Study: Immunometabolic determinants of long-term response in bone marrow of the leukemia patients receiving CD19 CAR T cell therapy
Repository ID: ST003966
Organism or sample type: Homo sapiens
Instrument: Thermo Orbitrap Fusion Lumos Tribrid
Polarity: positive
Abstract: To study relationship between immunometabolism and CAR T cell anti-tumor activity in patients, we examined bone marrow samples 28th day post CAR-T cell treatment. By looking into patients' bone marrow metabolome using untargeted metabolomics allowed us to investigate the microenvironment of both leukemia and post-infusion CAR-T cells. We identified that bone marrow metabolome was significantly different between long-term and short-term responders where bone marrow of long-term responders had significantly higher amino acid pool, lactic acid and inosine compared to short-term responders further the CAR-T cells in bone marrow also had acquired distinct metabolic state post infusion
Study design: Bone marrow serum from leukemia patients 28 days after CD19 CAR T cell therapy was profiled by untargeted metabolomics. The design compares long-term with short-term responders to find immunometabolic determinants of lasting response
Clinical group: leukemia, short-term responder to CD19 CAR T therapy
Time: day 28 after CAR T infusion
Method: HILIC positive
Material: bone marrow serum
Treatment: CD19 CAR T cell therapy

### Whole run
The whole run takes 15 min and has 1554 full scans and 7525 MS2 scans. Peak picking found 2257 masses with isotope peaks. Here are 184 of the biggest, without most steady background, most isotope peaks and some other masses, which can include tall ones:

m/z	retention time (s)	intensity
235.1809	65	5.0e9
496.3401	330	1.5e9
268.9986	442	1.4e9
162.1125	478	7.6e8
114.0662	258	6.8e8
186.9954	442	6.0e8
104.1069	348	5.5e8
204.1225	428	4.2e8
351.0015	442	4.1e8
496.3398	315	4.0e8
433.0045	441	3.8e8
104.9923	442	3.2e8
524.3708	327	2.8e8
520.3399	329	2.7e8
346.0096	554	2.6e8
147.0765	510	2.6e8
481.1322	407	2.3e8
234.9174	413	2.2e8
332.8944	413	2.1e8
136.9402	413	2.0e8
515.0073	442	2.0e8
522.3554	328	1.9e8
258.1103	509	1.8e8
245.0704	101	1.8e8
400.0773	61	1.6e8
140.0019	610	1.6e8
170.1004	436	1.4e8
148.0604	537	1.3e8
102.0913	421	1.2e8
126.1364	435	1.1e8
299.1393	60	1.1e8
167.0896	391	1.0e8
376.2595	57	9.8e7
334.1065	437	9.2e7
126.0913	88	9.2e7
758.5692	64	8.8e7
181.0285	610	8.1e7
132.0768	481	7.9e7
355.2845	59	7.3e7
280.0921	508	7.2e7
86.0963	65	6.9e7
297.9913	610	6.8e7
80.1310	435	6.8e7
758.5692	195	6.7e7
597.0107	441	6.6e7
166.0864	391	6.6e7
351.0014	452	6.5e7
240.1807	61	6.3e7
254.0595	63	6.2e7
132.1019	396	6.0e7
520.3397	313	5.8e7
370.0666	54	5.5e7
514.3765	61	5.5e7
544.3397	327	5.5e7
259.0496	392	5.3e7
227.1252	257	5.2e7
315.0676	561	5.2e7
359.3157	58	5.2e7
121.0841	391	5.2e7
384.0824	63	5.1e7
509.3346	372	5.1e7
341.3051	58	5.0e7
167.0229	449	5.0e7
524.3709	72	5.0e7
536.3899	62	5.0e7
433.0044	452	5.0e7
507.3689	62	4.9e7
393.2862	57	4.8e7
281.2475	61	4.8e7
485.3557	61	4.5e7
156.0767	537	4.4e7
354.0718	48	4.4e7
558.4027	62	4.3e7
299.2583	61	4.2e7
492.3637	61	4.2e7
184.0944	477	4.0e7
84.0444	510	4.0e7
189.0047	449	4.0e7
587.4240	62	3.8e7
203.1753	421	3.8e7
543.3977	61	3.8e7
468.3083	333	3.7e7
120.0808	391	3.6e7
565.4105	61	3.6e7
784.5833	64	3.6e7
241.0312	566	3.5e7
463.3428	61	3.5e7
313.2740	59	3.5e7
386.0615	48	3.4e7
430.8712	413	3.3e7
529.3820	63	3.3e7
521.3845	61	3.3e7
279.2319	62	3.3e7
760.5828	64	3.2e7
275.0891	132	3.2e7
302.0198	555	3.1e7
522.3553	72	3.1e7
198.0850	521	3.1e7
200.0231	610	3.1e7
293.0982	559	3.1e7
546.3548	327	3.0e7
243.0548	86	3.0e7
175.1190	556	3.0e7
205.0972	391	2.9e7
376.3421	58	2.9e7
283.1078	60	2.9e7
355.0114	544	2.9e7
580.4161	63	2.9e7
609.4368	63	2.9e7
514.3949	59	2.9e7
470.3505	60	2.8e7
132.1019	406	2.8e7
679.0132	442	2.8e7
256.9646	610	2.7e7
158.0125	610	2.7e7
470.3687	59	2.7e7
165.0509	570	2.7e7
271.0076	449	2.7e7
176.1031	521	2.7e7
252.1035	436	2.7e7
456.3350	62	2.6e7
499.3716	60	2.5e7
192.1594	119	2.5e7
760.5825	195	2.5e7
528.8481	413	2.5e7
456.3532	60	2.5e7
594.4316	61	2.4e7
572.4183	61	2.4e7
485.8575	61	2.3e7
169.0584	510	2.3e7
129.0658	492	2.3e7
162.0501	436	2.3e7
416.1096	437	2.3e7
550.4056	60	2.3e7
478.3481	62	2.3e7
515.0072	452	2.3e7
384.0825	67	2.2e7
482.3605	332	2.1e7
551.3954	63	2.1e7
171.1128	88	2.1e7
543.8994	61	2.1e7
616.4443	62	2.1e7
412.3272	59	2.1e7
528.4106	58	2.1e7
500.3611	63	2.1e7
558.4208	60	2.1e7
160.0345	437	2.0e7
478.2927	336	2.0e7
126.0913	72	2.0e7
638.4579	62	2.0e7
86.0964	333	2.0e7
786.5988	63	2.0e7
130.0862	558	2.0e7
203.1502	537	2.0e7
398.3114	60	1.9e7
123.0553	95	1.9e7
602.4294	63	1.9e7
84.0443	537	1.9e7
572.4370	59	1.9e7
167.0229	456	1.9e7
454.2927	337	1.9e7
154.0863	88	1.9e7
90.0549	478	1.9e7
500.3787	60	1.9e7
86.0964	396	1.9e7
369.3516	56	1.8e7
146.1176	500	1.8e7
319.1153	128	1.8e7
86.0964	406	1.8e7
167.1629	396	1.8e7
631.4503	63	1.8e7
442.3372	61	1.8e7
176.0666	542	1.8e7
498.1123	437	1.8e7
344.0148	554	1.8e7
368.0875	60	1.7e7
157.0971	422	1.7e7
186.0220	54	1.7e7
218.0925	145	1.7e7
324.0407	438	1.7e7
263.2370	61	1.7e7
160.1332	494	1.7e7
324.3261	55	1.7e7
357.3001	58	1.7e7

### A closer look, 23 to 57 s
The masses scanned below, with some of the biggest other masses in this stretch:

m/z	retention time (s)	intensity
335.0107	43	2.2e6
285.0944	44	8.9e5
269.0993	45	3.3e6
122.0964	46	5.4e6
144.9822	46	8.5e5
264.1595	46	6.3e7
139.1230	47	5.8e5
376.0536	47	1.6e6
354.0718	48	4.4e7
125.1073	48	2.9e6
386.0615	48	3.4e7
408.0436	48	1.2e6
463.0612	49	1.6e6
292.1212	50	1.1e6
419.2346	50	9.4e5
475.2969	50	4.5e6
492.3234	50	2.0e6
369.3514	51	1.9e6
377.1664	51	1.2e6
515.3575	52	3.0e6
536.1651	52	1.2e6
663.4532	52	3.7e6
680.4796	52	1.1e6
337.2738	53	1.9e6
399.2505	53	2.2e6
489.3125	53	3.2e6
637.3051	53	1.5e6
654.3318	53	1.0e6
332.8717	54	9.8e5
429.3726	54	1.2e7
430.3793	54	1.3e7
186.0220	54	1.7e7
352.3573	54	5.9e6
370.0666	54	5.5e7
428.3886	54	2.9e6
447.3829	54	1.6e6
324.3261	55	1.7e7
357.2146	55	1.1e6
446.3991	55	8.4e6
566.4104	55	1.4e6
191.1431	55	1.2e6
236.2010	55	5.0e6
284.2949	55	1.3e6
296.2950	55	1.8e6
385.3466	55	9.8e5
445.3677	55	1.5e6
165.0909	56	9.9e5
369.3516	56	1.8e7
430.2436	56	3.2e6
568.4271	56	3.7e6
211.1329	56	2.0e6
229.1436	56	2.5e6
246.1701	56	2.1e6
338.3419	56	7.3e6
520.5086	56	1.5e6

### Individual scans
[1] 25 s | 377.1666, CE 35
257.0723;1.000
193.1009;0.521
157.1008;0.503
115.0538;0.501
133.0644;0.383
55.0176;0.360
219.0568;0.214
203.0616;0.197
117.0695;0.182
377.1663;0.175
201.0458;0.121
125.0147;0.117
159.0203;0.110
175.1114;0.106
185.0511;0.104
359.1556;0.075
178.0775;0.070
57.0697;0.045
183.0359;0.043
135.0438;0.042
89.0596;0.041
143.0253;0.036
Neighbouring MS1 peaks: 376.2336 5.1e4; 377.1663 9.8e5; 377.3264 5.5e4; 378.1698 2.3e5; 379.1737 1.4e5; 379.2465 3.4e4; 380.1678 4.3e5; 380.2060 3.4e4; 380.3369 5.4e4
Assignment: Tentative composition C24H26O2P+.

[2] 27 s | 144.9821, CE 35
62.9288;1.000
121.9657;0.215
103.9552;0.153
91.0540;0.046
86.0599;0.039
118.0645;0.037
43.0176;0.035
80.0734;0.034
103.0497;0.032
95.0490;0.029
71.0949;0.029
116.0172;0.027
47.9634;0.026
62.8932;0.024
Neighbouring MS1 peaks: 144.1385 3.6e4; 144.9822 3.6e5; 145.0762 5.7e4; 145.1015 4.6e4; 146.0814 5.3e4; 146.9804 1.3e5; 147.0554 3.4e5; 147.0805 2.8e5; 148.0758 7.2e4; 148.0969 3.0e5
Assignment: Reads as inorganic or metal-containing ion. Confidence 0.80.

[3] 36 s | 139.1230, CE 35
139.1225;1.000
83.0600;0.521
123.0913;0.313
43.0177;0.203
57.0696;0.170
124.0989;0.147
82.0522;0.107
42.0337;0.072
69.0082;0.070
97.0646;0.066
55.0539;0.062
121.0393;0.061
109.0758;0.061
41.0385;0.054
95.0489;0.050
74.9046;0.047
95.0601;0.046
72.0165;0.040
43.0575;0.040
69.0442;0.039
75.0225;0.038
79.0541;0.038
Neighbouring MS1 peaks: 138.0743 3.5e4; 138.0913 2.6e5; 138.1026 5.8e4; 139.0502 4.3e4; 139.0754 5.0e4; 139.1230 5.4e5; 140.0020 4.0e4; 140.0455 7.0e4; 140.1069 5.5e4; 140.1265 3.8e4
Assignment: Composition C8H15N2+; not identified further. Confidence 0.99.
Fragment ions:
  139.1225: precursor
  123.0913: C7H11N2+ loss of CH4
  109.0758: C6H9N2+ loss of C2H6
  95.0601: C5H7N2+ loss of C3H8
  83.0600: C4H7N2+ loss of C4H8
  79.0541: C6H7+ loss of C2H8N2
  69.0442: C3H5N2+ loss of C5H10
  57.0696: C4H9+ loss of C4H6N2
  55.0539: C4H7+ loss of C4H8N2
  42.0337: C2H4N+ loss of C6H11N
  41.0385: C3H5+ loss of C5H10N2

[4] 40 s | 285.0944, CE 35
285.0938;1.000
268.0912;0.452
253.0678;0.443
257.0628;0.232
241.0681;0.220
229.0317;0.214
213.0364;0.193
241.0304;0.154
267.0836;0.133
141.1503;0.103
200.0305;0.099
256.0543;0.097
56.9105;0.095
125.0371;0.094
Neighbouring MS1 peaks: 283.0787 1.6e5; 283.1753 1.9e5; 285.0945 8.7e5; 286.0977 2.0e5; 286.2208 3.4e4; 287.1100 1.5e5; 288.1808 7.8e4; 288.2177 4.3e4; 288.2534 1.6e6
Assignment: Precursor loses H2O to 267.0836, C2H4 to 257.0628, CH4O to 253.0678, C4H8 to 229.0317. Ranked ion formulas (unconfirmed): C11H18NaO7+ 0.50; C17H17O2S+ 0.30. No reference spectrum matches.

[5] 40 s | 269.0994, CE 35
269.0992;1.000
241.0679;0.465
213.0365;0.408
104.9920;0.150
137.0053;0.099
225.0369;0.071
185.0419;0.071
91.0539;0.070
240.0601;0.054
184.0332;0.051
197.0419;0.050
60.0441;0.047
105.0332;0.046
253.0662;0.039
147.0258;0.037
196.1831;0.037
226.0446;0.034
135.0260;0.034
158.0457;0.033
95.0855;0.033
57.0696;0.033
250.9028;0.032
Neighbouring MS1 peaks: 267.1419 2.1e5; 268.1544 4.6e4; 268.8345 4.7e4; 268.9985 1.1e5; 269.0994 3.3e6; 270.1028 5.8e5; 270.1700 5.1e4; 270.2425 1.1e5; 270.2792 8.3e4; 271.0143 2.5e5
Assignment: Likely 2,4-Diethyl-thioxanthen-9-one, CCc1cc(CC)c2sc3ccccc3c(=O)c2c1 or a close isomer (C17H16OS, [M+H]+). Confidence 0.89. Class: Benzothiophenes.
Possible structures for C17H16OS [M+H]+ (probability):
  2,4-Diethyl-thioxanthen-9-one, CCc1cc(CC)c2sc3ccccc3c(=O)c2c1 44%
  none of these 56%
Fragment ions:
  269.0992: precursor
  241.0679: C15H13OS+ loss of C2H4
  240.0601: C15H12OS+•
  225.0369: C14H9OS+ loss of C3H8
  213.0365: C13H9OS+ loss of C4H8
  197.0419: C13H9S+ loss of C4H8O
  185.0419: C12H9S+ loss of C5H8O
  184.0332: C12H8S+•
  147.0258: C9H7S+
  137.0053: C7H5OS+
  135.0260: C8H7S+
  105.0332: C7H5O+
  95.0855: C7H11+
  91.0539: C7H7+
  57.0696: C4H9+

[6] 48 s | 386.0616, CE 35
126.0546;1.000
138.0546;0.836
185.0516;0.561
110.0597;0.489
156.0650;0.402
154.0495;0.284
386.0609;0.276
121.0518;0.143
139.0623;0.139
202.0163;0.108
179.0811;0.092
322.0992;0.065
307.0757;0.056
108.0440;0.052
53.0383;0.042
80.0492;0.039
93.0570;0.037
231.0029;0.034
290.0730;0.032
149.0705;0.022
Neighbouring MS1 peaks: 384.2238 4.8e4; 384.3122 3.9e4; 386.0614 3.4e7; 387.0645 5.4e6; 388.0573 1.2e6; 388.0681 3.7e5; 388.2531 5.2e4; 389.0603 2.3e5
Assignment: C15H14F2N3O5S+; most likely C15H13F2N3O5S as [M+H]+. No structure assigned. Confidence 0.95. Class: Benzimidazoles.
Possible structures for C15H13F2N3O5S [M+H]+ (probability):
  COc1c(CS(=O)(=O)c2nc3ccc(OC(F)F)cc3[nH]2)[nH]ccc1=O (in silico) 18%
  none of these 82%
Fragment ions:
  386.0609: precursor
  322.0992: C15H14F2N3O3+ loss of O2S
  185.0516: C8H7F2N2O+
  139.0623: C7H9NO2+•
  138.0546: C7H8NO2+
  126.0546: C6H8NO2+
  121.0518: C7H7NO+•
  110.0597: C6H8NO+
  108.0440: C6H6NO+
  53.0383: C4H5+

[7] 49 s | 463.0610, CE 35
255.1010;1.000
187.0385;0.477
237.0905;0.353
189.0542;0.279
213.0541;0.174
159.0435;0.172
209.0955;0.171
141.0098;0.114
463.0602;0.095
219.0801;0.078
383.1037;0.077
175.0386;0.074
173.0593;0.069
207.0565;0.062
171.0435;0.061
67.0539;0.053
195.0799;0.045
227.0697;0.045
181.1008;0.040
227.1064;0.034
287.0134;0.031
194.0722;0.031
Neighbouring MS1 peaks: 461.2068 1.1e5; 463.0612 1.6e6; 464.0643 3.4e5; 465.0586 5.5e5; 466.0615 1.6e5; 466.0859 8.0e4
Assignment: By mass alone: 67.0539 C5H7+. Ranked ion formulas (unconfirmed): C22H20ClO7S+ 0.20. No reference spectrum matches.

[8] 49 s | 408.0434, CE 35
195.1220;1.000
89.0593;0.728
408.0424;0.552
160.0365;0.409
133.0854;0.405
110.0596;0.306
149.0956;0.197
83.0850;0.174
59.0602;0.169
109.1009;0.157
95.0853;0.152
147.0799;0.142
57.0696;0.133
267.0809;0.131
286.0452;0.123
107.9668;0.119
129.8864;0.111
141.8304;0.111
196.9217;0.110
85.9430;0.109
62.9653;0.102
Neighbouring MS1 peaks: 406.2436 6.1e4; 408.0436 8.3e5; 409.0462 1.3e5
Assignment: Comes out with scan 6, and the two masses fit one molecule, C15H13F2N3O5S, as [M+H]+ there and [M+Na]+ here. The ion is then C15H13F2N3NaO5S+.
Fragment ions:
  408.0424: precursor
  149.0956: C10H13O+
  147.0799: C10H11O+
  110.0596: C6H8NO+
  95.0853: C7H11+
  89.0593: C4H9O2+
  83.0850: C6H11+
  59.0602: C2H7N2+
  57.0696: C4H9+

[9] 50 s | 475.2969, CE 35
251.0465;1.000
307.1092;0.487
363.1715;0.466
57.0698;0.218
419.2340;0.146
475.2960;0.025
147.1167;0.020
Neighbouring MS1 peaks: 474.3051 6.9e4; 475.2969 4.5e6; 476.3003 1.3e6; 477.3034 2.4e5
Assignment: Composition C28H44O4P+; not identified further. Confidence 1.00. Class: Organic phosphoric acids and derivatives.
Fragment ions:
  475.2960: precursor
  419.2340: C24H36O4P+ loss of C4H8
  363.1715: C20H28O4P+
  307.1092: C16H20O4P+
  251.0465: C12H12O4P+
  57.0698: C4H9+

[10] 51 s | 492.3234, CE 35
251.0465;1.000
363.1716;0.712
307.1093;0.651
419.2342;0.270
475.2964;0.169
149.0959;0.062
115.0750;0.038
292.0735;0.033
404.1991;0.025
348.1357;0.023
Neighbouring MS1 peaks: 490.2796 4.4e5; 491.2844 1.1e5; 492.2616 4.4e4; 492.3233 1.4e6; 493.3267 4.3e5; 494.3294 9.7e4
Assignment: Tentatively bis(2,4-ditert-butylphenyl) hydrogen phosphate, CC(C)(C)c1ccc(OP(=O)(O)Oc2ccc(C(C)(C)C)cc2C(C)(C)C)c(C(C)(C)C)c1 (C28H43O4P, [M+NH4]+). Confidence 0.62. Class: Organic phosphoric acids and derivatives.
Possible structures for C28H43O4P [M+NH4]+ (probability):
  bis(2,4-ditert-butylphenyl) hydrogen phosphate, CC(C)(C)c1ccc(OP(=O)(O)Oc2ccc(C(C)(C)C)cc2C(C)(C)C)c(C(C)(C)C)c1 62%
  bis(2,6-ditert-butylphenyl) hydrogen phosphate, CC(C)(C)c1cccc(C(C)(C)C)c1OP(=O)(O)Oc1c(C(C)(C)C)cccc1C(C)(C)C 4%
  bis(3,5-ditert-butylphenyl) hydrogen phosphate, CC(C)(C)c1cc(OP(=O)(O)Oc2cc(C(C)(C)C)cc(C(C)(C)C)c2)cc(C(C)(C)C)c1 3%
  none of these 31%
Fragment ions:
  475.2964: C28H44O4P+ loss of NH3
  419.2342: C24H36O4P+ loss of C4H11N
  363.1716: C20H28O4P+
  307.1093: C16H20O4P+
  251.0465: C12H12O4P+
  149.0959: C10H13O+

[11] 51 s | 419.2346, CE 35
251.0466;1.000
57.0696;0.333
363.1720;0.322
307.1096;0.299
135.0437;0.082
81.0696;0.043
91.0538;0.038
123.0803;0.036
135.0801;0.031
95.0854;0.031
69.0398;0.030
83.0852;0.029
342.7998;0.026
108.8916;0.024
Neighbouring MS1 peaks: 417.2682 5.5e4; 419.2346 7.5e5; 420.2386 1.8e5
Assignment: Appears at about the same time as scan 10, whose fragments include this mass, so it may be a piece broken off in the ion source. Without that clue: Composition C24H36O4P+; not identified further. Confidence 0.99. Class: Organic phosphoric acids and derivatives. Possibly formed in the source.
Fragment ions:
  251.0466: C12H12O4P+
  81.0696: C6H9+
  57.0696: C4H9+

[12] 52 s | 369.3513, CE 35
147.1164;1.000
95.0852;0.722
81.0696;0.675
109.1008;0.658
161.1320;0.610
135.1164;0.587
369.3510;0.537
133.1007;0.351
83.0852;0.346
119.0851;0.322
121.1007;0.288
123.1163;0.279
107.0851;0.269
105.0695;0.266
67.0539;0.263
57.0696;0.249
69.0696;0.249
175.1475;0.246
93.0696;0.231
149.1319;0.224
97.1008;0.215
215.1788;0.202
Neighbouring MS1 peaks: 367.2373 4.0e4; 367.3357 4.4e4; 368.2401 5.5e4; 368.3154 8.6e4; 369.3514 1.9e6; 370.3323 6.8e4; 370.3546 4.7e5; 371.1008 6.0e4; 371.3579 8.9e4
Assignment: Composition C27H45+; not identified further. Confidence 1.00. Class: Steroids and steroid derivatives.
Fragment ions:
  369.3510: precursor
  215.1788: C16H23+
  175.1475: C13H19+
  161.1320: C12H17+
  149.1319: C11H17+
  147.1164: C11H15+
  135.1164: C10H15+
  133.1007: C10H13+
  123.1163: C9H15+
  121.1007: C9H13+
  119.0851: C9H11+
  109.1008: C8H13+
  107.0851: C8H11+
  105.0695: C8H9+
  97.1008: C7H13+
  95.0852: C7H11+
  93.0696: C7H9+
  83.0852: C6H11+
  81.0696: C6H9+
  69.0696: C5H9+
  67.0539: C5H7+
  57.0696: C4H9+

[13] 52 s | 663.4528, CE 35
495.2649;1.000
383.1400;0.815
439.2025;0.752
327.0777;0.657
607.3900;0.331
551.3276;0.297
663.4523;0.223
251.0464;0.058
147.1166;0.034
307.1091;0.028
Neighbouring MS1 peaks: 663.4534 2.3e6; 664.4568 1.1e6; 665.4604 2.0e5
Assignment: Composition C42H64O4P+; not identified further. Confidence 1.00. Class: Organic phosphoric acids and derivatives.
Fragment ions:
  663.4523: precursor
  607.3900: C38H56O4P+ loss of C4H8
  551.3276: C34H48O4P+
  495.2649: C30H40O4P+
  439.2025: C26H32O4P+
  383.1400: C22H24O4P+
  327.0777: C18H16O4P+
  251.0464: C12H12O4P+

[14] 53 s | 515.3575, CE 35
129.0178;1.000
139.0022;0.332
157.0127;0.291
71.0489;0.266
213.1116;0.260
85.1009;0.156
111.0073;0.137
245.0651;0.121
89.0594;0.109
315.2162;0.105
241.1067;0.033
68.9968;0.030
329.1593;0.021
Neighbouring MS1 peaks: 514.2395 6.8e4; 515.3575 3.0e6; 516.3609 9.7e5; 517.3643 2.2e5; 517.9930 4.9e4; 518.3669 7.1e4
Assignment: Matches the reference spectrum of Butyryl trihexyl citrate. Formula C28H50O8, ion [M+H]+, structure CCCCCCOC(=O)CC(CC(=O)OCCCCCC)(OC(=O)CCC)C(=O)OCCCCCC.
Fragment ions:
  315.2162: C17H31O5+
  245.0651: C10H13O7+
  213.1116: C11H17O4+
  157.0127: C6H5O5+
  129.0178: C5H5O4+
  111.0073: C5H3O3+
  85.1009: C6H13+
  71.0489: C4H7O+
  68.9968: C3HO2+

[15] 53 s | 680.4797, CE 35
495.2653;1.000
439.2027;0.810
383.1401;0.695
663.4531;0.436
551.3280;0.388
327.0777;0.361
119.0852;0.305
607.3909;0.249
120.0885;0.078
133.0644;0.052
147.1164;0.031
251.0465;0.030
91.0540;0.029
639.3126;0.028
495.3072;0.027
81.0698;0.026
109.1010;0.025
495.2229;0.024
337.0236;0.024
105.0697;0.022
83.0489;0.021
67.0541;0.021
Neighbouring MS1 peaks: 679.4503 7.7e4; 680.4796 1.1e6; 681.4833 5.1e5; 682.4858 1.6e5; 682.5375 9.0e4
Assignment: Likely Tris(2,4-di-tert-butylphenyl)phosphate, CC(C)(C)c1ccc(OP(=O)(Oc2ccc(C(C)(C)C)cc2C(C)(C)C)Oc2ccc(C(C)(C)C)cc2C(C)(C)C)c(C(C)(C)C)c1 or a close isomer (C42H63O4P, [M+NH4]+). Confidence 0.89. Class: Organic phosphoric acids and derivatives.
Possible structures for C42H63O4P [M+NH4]+ (probability):
  Tris(2,4-di-tert-butylphenyl)phosphate, CC(C)(C)c1ccc(OP(=O)(Oc2ccc(C(C)(C)C)cc2C(C)(C)C)Oc2ccc(C(C)(C)C)cc2C(C)(C)C)c(C(C)(C)C)c1 41%
  none of these 59%
Fragment ions:
  663.4531: C42H64O4P+ loss of NH3
  607.3909: C38H56O4P+ loss of C4H11N
  551.3280: C34H48O4P+
  495.2653: C30H40O4P+
  439.2027: C26H32O4P+
  383.1401: C22H24O4P+
  327.0777: C18H16O4P+
  133.0644: C9H9O+
  119.0852: C9H11+

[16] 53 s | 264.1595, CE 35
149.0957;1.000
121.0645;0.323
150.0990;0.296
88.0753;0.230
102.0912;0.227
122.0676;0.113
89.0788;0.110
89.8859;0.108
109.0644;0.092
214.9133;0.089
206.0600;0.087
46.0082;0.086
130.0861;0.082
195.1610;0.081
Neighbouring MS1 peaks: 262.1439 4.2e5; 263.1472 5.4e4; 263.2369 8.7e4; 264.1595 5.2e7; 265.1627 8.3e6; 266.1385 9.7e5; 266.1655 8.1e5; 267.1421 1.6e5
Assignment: C15H22NO3+; most likely C15H21NO3 as [M+H]+. No structure assigned. Confidence 0.95.
Possible structures for C15H21NO3 [M+H]+ (probability):
  2-(4-methoxyphenyl)-2-methyl-1-morpholin-4-ylpropan-1-one, COc1ccc(C(C)(C)C(=O)N2CCOCC2)cc1 6%
  1-(4-methoxyphenyl)-2-methyl-2-morpholin-4-ylpropan-1-one, COc1ccc(C(=O)C(C)(C)N2CCOCC2)cc1 4%
  2-(2-methoxyphenyl)-2-methyl-1-morpholin-4-ylpropan-1-one, COc1ccccc1C(C)(C)C(=O)N1CCOCC1 3%
  none of these 87%
Fragment ions:
  149.0957: C10H13O+
  130.0861: C6H12NO2+
  121.0645: C8H9O+
  109.0644: C7H9O+
  102.0912: C5H12NO+
  88.0753: C4H10NO+

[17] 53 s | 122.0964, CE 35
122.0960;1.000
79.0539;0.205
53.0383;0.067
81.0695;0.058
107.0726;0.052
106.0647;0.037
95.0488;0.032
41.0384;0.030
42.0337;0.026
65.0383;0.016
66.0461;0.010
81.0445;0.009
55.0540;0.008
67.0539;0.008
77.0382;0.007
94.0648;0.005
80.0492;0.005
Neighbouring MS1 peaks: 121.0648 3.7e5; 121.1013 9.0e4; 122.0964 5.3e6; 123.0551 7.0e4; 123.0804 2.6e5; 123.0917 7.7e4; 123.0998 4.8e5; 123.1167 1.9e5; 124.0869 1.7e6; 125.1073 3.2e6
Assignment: C8H12N+; most likely C8H11N as [M+H]+. No structure assigned. Confidence 0.97. Class: Pyridines and derivatives.
Possible structures for C8H11N [M+H]+ (probability):
  2,4,6-Trimethylpyridine, Cc1cc(C)nc(C)c1 38%
  2,3,6-trimethylpyridine, Cc1ccc(C)c(C)n1 15%
  none of these 47%
Fragment ions:
  122.0960: precursor
  107.0726: C7H9N+•
  106.0647: C7H8N+ loss of CH4
  81.0695: C6H9+ loss of C2H3N
  79.0539: C6H7+ loss of C2H5N
  65.0383: C5H5+ loss of C3H7N
  53.0383: C4H5+ loss of C4H7N
  42.0337: C2H4N+ loss of C6H8
  41.0384: C3H5+ loss of C5H7N

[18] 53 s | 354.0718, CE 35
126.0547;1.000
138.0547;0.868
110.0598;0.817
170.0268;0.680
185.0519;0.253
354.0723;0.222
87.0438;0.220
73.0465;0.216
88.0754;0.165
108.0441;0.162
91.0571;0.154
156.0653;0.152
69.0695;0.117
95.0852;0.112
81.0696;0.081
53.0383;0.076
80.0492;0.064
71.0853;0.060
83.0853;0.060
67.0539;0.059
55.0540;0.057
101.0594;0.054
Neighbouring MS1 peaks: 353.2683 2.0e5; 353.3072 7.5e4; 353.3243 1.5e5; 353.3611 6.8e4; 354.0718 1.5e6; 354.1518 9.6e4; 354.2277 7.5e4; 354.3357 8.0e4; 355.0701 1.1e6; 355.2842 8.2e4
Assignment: [M+H]+ of C15H13F2N3O3S: 4'-O-Demethyl pantoprazole sulfide, COc1c(CSc2nc3ccc(OC(F)F)cc3[nH]2)[nH]ccc1=O, or an isomer much like it. Confidence 0.90. Class: Benzimidazoles.
Possible structures for C15H13F2N3O3S [M+H]+ (probability):
  4'-O-Demethyl pantoprazole sulfide, COc1c(CSc2nc3ccc(OC(F)F)cc3[nH]2)[nH]ccc1=O 29%
  none of these 71%
Fragment ions:
  354.0723: precursor
  185.0519: C8H7F2N2O+
  110.0598: C6H8NO+
  108.0441: C6H6NO+
  101.0594: C5H9O2+
  95.0852: C7H11+
  88.0754: C4H10NO+
  87.0438: C4H7O2+
  83.0853: C6H11+
  81.0696: C6H9+
  80.0492: C5H6N+
  71.0853: C5H11+
  69.0695: C5H9+
  67.0539: C5H7+
  55.0540: C4H7+
  53.0383: C4H5+

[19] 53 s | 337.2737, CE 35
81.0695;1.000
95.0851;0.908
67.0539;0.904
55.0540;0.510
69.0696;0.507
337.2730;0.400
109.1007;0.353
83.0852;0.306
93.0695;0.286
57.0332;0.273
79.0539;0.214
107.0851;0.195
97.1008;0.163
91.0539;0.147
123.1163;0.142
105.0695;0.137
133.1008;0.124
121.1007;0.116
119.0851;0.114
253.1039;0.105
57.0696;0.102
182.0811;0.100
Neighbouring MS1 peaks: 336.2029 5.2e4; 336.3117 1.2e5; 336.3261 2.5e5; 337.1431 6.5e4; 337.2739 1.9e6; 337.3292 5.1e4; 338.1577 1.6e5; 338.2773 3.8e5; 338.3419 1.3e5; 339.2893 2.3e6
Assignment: Composition C21H37O3+; not identified further. Confidence 1.00.
Fragment ions:
  337.2730: precursor
  133.1008: C10H13+
  123.1163: C9H15+
  121.1007: C9H13+
  119.0851: C9H11+
  109.1007: C8H13+
  107.0851: C8H11+
  105.0695: C8H9+
  97.1008: C7H13+
  95.0851: C7H11+
  93.0695: C7H9+
  91.0539: C7H7+
  83.0852: C6H11+
  81.0695: C6H9+
  79.0539: C6H7+
  69.0696: C5H9+
  67.0539: C5H7+
  57.0696: C4H9+
  57.0332: C3H5O+
  55.0540: C4H7+

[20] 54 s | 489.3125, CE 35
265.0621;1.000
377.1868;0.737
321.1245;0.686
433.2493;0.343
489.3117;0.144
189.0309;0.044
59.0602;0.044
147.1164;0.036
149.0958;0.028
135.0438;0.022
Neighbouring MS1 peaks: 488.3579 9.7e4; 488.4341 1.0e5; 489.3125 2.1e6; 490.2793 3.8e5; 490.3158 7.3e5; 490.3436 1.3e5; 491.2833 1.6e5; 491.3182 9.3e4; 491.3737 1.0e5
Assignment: C29H46O4P+; most likely C29H45O4P as [M+H]+. No structure assigned. Confidence 0.94. Class: Organic phosphoric acids and derivatives.
Fragment ions:
  489.3117: precursor
  433.2493: C25H38O4P+ loss of C4H8
  377.1868: C21H30O4P+
  321.1245: C17H22O4P+
  265.0621: C13H14O4P+
  189.0309: C7H10O4P+

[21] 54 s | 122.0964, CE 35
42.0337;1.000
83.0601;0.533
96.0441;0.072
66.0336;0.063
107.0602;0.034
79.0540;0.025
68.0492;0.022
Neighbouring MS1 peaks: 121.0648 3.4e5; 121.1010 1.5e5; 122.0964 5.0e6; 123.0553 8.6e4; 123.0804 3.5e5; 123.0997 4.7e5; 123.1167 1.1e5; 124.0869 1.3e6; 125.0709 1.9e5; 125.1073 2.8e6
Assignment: C8H12N+; most likely C8H11N as [M+H]+. No structure assigned. Confidence 0.94.
Possible structures for C8H11N [M+H]+ (probability):
  Phenethylamine, NCCc1ccccc1 9%
  2,6-Xylidine, Cc1cccc(C)c1N 4%
  none of these 87%
Fragment ions:
  66.0336: C4H4N+ loss of C4H8
  42.0337: C2H4N+ loss of C6H8

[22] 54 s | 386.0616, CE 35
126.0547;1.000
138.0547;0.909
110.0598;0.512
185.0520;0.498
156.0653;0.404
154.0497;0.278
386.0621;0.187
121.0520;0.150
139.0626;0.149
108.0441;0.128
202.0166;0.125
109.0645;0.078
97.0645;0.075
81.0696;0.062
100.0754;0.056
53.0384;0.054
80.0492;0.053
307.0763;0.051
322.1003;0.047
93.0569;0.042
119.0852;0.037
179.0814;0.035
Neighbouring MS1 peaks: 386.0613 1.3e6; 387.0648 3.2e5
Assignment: C15H14F2N3O5S+; most likely C15H13F2N3O5S as [M+H]+. No structure assigned. Confidence 0.94. Class: Benzimidazoles.
Possible structures for C15H13F2N3O5S [M+H]+ (probability):
  COc1c(CS(=O)(=O)c2nc3ccc(OC(F)F)cc3[nH]2)[nH]ccc1=O (in silico) 18%
  none of these 82%
Fragment ions:
  386.0621: precursor
  185.0520: C8H7F2N2O+
  110.0598: C6H8NO+
  109.0645: C7H9O+
  108.0441: C6H6NO+
  100.0754: C5H10NO+
  97.0645: C6H9O+
  81.0696: C6H9+
  80.0492: C5H6N+
  53.0384: C4H5+

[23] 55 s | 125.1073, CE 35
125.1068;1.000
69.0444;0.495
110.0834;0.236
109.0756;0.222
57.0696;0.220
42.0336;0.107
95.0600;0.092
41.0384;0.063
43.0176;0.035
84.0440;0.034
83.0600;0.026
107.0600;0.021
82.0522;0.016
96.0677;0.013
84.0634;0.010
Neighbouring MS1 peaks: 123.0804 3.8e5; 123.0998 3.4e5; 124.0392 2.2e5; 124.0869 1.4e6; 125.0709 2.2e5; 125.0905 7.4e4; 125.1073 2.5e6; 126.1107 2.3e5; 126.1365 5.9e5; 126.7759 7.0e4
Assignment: Composition C7H13N2+; not identified further. Confidence 1.00. Class: Azoles.
Fragment ions:
  125.1068: precursor
  109.0756: C6H9N2+ loss of CH4
  95.0600: C5H7N2+ loss of C2H6
  83.0600: C4H7N2+ loss of C3H6
  69.0444: C3H5N2+ loss of C4H8
  57.0696: C4H9+ loss of C3H4N2
  42.0336: C2H4N+ loss of C5H9N
  41.0384: C3H5+ loss of C4H8N2

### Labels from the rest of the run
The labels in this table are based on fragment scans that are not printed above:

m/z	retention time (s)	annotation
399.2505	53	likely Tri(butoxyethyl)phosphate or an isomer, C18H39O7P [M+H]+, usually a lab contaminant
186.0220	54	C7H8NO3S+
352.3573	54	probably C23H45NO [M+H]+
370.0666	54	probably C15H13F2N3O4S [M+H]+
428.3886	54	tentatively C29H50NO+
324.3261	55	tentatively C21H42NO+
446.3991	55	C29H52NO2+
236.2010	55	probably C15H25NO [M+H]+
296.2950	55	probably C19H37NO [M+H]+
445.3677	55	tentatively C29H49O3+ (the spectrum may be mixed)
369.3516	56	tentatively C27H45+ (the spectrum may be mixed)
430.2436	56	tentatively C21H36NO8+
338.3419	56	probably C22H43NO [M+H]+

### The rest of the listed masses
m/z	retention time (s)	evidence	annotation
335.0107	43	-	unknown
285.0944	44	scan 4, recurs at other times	unknown (perhaps background, or a peak's tail)
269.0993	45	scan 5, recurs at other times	likely 2,4-Diethyl-thioxanthen-9-one or an isomer, C17H16OS [M+H]+, usually a lab contaminant (perhaps background, or a peak's tail)
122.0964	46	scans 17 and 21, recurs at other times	probably C8H11N [M+H]+ (perhaps background, or a peak's tail)
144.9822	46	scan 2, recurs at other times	probably an inorganic or metal-containing ion (perhaps background, or a peak's tail)
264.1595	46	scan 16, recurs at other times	probably C15H21NO3 [M+H]+ (perhaps background, or a peak's tail)
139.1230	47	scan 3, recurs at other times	C8H15N2+ (perhaps background, or a peak's tail)
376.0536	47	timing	probably [M+Na]+ of the molecule that gives 354.0718 (4'-O-Demethyl pantoprazole sulfide or an isomer)
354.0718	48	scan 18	4'-O-Demethyl pantoprazole sulfide or an isomer, C15H13F2N3O3S [M+H]+
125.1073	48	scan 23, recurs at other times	C7H13N2+ (perhaps background, or a peak's tail)
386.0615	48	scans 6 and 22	probably C15H13F2N3O5S [M+H]+
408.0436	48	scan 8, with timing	probably [M+Na]+ of the molecule that gives 386.0615 (C15H13F2N3O5S)
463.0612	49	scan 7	unknown
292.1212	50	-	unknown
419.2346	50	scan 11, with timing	C24H36O4P+, probably an in-source fragment of the molecule that gives 492.3234 (C28H43O4P), usually a lab contaminant
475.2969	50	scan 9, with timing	probably [M+H]+ of the molecule that gives 492.3234 (C28H43O4P), usually a lab contaminant
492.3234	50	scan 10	tentatively bis(2,4-ditert-butylphenyl) hydrogen phosphate, C28H43O4P [M+NH4]+, usually a lab contaminant
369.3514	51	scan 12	C27H45+
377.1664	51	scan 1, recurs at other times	tentatively C24H26O2P+ (perhaps background, or a peak's tail)
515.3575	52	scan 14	putatively Butyryl trihexyl citrate, C28H50O8 [M+H]+, usually a lab contaminant
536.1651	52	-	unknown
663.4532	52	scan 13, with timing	probably [M+H]+ of the molecule that gives 680.4796 (likely Tris(2,4-di-tert-butylphenyl)phosphate or an isomer), usually a lab contaminant
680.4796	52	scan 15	likely Tris(2,4-di-tert-butylphenyl)phosphate or an isomer, C42H63O4P [M+NH4]+, usually a lab contaminant
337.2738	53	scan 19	C21H37O3+
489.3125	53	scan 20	probably C29H45O4P [M+H]+
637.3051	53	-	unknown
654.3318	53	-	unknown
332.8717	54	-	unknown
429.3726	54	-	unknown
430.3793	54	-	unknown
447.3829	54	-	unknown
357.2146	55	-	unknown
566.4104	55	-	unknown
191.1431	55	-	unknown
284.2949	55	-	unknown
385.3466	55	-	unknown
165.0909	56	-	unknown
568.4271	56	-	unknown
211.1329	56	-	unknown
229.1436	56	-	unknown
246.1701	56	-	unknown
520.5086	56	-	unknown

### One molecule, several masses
- At 48 s, 2 masses probably come from one molecule, 4'-O-Demethyl pantoprazole sulfide or an isomer (C15H13F2N3O3S): 354.0718 [M+H]+ and 376.0536 [M+Na]+.
- At 48 s, 2 masses probably come from one molecule, C15H13F2N3O5S: 386.0615 [M+H]+ and 408.0436 [M+Na]+.
- At 50 s, 3 masses probably come from one molecule, tentatively bis(2,4-ditert-butylphenyl) hydrogen phosphate (C28H43O4P), usually a lab contaminant: 492.3234 [M+NH4]+, 475.2969 [M+H]+ and 419.2346 fragment.
- At 52 s, 2 masses probably come from one molecule, likely Tris(2,4-di-tert-butylphenyl)phosphate or an isomer (C42H63O4P), usually a lab contaminant: 680.4796 [M+NH4]+ and 663.4532 [M+H]+.